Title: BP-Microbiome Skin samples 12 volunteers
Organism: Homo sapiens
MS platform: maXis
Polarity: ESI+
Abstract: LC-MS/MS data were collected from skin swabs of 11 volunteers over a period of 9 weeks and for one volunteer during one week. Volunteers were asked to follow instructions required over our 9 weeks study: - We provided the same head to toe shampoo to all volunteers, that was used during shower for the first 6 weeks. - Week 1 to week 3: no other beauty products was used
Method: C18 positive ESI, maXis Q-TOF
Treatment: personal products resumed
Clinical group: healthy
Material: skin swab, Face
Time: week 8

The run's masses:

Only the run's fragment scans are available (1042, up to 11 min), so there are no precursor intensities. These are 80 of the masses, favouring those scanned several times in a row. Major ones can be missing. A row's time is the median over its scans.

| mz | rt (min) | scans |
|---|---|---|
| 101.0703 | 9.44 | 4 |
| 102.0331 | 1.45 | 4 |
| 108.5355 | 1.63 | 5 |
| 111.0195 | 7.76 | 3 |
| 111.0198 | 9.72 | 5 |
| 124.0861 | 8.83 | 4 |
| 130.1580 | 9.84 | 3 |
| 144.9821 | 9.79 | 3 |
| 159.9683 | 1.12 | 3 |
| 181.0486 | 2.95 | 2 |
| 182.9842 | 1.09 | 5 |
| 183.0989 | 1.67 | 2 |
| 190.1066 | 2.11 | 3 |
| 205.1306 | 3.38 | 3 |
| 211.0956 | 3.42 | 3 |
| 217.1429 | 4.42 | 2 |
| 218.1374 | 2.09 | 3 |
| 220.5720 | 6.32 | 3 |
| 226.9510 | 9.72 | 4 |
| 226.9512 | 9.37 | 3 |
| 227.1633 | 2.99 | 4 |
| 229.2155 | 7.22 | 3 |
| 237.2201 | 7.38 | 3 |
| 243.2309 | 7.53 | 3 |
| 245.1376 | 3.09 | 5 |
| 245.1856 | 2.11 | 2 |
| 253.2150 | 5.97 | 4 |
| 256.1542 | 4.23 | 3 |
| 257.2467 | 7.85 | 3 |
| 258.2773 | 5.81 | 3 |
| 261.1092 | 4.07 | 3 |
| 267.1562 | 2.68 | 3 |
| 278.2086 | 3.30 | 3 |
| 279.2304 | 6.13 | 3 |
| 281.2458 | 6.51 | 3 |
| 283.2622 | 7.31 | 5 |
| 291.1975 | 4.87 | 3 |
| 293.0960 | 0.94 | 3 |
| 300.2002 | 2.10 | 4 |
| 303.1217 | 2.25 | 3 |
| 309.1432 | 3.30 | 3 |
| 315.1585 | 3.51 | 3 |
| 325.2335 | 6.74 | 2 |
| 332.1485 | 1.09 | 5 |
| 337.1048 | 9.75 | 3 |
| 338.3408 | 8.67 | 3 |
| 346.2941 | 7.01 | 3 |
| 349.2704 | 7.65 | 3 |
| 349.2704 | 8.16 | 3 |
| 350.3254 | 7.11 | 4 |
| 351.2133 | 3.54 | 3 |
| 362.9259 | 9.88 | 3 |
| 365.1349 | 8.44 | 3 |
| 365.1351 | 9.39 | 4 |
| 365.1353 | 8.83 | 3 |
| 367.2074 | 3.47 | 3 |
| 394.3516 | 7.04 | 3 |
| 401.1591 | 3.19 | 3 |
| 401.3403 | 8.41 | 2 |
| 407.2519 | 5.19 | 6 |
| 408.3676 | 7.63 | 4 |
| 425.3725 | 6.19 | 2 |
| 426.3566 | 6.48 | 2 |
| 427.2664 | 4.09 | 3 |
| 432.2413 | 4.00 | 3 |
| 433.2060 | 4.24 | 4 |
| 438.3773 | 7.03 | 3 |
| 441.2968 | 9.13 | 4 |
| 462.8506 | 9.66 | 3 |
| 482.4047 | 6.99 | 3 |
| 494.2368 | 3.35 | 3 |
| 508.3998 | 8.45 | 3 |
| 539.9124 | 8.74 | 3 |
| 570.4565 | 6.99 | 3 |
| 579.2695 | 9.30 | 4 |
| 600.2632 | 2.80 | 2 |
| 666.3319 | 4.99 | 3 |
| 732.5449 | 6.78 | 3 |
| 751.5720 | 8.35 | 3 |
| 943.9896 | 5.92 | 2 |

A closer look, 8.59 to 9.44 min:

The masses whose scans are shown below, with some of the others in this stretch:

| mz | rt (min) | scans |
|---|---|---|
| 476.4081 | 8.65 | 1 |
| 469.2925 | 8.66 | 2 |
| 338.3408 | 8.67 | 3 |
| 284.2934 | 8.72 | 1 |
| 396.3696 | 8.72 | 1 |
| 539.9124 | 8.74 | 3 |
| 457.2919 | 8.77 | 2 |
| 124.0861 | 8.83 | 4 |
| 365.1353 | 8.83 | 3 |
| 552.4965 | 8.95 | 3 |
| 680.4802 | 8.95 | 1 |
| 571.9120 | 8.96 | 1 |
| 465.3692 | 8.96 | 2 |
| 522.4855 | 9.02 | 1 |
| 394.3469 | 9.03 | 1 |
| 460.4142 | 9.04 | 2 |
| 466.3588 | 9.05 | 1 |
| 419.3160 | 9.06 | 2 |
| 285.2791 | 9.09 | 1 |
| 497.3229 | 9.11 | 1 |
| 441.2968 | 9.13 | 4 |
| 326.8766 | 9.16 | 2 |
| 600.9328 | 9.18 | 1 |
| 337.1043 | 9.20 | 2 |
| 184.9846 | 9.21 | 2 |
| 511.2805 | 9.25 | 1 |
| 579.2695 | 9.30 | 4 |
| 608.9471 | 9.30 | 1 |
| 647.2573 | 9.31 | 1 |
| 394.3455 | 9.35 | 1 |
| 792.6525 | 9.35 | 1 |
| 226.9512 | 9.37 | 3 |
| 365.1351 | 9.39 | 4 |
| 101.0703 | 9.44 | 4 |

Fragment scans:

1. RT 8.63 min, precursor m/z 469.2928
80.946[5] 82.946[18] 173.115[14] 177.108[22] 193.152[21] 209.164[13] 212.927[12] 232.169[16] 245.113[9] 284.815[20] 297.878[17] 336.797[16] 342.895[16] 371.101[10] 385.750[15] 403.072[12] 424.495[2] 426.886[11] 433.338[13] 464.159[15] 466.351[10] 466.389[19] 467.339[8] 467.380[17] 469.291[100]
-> Tentative composition C27H42NaO5+. Another ion of the same compound would help confirm this. Some main peaks are unassigned, so the spectrum may be mixed.

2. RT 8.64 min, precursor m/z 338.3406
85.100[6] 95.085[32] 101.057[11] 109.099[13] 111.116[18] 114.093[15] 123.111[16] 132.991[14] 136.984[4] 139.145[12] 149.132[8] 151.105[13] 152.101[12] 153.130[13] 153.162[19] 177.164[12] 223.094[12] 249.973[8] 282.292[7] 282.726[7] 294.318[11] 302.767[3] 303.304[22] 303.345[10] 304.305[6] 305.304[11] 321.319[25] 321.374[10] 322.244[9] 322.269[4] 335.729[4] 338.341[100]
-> Likely the lipid FA 22:1 amide (C22H43NO, [M+H]+).

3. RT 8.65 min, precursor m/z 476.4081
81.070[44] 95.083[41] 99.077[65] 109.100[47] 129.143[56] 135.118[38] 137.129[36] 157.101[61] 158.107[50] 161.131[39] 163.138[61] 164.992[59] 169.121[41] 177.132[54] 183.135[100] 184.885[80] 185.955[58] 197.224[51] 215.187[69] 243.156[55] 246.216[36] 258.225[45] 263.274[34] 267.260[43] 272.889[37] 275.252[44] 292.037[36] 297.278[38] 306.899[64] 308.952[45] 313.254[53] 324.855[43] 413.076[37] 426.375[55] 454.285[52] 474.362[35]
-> Low-mass fragments fit 157.101 C12H13+, 81.070 C6H9+.

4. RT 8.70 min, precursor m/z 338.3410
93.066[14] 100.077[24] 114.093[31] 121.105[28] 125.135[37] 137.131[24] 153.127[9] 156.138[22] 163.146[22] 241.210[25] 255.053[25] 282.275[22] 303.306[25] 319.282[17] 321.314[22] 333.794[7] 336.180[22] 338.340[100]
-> Tentative composition C22H44NO+. A better scan would help confirm this.

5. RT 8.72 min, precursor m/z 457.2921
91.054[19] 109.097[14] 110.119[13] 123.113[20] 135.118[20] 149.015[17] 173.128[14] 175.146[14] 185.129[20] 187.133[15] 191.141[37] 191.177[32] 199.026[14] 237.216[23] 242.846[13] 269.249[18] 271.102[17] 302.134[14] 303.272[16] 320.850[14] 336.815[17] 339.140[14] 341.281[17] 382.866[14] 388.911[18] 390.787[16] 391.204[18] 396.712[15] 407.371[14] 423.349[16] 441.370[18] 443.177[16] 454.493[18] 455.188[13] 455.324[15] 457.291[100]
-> Tentative composition C26H42NaO5+. Another ion of the same compound would help confirm this. Some main peaks are unassigned, so the spectrum may be mixed.

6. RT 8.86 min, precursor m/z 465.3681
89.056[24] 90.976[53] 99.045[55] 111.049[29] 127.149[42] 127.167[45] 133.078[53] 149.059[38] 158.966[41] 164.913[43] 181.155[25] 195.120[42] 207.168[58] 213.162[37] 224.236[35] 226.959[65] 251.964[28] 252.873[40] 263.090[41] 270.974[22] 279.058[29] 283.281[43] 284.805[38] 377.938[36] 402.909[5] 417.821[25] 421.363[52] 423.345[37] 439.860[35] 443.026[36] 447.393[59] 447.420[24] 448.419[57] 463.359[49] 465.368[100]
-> Tentative composition C30H50NaO2+. Another ion of the same compound would help confirm this. Some main peaks are unassigned, so the spectrum may be mixed.

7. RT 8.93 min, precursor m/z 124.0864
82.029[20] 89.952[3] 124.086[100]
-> Ion formula C6H10N3+; adduct and structure open. A better scan would help confirm this.

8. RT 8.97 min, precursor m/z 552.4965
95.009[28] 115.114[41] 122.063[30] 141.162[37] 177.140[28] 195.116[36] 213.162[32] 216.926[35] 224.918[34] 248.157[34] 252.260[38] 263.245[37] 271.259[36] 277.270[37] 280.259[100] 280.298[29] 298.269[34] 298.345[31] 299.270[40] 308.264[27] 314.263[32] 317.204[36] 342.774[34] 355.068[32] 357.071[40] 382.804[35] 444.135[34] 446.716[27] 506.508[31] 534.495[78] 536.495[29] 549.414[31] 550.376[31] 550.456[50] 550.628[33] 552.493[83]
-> Tentative composition C34H66NO4+. A better scan would help confirm this. Some main peaks are unassigned, so the spectrum may be mixed.

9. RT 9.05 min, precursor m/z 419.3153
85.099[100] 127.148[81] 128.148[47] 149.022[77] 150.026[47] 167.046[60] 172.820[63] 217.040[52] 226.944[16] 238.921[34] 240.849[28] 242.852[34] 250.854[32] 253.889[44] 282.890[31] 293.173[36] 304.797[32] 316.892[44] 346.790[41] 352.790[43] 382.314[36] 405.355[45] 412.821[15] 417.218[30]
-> Tentative composition C26H43O4+. A better scan would help confirm this. Some main peaks are unassigned, so the spectrum may be mixed.

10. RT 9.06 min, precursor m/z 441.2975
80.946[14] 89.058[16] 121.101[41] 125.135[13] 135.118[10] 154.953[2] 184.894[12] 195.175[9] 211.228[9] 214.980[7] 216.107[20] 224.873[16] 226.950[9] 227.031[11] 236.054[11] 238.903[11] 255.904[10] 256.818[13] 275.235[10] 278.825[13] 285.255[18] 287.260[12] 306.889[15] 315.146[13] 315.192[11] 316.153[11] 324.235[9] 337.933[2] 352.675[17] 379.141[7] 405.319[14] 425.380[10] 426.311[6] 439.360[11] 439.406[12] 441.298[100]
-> Tentative composition C26H42NaO4+. Another ion of the same compound would help confirm this. Some main peaks are unassigned, so the spectrum may be mixed.

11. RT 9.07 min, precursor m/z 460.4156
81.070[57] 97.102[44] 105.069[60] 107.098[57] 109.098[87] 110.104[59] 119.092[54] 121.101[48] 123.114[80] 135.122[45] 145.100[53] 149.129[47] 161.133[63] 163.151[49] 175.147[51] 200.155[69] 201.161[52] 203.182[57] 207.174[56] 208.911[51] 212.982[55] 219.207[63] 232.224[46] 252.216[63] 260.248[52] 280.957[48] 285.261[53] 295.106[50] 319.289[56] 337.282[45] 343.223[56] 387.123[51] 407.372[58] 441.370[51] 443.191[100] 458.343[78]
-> Ion formula C30H54NO2+; adduct and structure open. A better scan would help confirm this. Some main peaks are unassigned, so the spectrum may be mixed.

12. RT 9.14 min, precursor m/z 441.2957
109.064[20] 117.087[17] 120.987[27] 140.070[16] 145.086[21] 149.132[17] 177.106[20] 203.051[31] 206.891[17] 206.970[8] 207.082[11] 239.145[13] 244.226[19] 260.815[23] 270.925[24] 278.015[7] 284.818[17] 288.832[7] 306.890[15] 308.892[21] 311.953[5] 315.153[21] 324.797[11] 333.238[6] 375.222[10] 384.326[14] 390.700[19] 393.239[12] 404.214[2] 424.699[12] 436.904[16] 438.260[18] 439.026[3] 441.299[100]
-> Tentative composition C26H42NaO4+. Another ion of the same compound would help confirm this. Some main peaks are unassigned, so the spectrum may be mixed.

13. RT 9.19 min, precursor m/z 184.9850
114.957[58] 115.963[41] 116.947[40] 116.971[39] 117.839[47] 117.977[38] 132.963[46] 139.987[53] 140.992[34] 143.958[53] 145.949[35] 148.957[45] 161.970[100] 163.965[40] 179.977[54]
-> Likely inorganic or metal-containing ion. A better scan would help confirm this. (p = 0.77)

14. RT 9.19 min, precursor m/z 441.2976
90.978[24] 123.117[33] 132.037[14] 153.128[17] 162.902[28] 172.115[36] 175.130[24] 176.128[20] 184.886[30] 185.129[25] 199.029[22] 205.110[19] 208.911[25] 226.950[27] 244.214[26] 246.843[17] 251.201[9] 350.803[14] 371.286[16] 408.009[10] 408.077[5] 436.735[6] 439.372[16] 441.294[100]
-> Tentative composition C26H42NaO4+. Another ion of the same compound would help confirm this. Some main peaks are unassigned, so the spectrum may be mixed.

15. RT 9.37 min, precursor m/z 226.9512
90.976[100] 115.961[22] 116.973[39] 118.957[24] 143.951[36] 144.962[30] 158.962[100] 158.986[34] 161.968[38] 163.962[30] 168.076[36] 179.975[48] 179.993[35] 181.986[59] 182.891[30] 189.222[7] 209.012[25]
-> Likely salt cluster ion. A better scan would help confirm this. (p = 0.95)

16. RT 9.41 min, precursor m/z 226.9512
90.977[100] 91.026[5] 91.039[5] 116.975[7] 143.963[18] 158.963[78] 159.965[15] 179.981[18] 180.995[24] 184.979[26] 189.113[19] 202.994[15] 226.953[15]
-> Likely salt cluster ion. (p = 0.80)

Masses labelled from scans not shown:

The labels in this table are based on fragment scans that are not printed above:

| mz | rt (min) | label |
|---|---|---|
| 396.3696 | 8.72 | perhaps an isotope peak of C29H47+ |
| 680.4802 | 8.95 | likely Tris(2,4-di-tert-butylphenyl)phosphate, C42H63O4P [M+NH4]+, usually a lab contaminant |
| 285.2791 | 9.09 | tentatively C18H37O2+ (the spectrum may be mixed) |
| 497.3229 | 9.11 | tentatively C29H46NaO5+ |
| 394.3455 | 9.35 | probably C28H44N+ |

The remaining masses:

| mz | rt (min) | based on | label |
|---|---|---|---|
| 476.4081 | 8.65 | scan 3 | unassigned |
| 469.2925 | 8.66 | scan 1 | tentatively C27H42NaO5+ (the spectrum may be mixed) |
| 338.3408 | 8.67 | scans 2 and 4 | likely FA 22:1 amide, C22H43NO [M+H]+, usually a lab contaminant |
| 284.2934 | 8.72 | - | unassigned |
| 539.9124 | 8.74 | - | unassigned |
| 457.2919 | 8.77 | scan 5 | tentatively C26H42NaO5+ (the spectrum may be mixed) |
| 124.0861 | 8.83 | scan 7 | probably C6H10N3+ |
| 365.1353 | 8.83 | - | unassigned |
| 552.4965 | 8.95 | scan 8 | tentatively C34H66NO4+ (the spectrum may be mixed) |
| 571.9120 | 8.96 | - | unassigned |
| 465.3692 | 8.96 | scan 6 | tentatively C30H50NaO2+ (the spectrum may be mixed) |
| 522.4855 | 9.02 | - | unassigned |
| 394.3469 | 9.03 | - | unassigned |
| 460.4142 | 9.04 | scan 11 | probably C30H54NO2+ (the spectrum may be mixed) |
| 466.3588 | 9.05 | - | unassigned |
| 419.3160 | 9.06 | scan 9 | tentatively C26H43O4+ (the spectrum may be mixed) |
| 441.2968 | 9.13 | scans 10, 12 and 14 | tentatively C26H42NaO4+ (the spectrum may be mixed) |
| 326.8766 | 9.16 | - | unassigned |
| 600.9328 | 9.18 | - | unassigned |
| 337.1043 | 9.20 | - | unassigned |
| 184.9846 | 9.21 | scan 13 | probably an inorganic or metal-containing ion |
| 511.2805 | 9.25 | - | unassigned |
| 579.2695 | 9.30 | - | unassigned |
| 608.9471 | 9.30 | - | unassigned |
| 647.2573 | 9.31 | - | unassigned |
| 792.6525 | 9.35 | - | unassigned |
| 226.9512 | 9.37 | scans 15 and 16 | probably a salt cluster ion |
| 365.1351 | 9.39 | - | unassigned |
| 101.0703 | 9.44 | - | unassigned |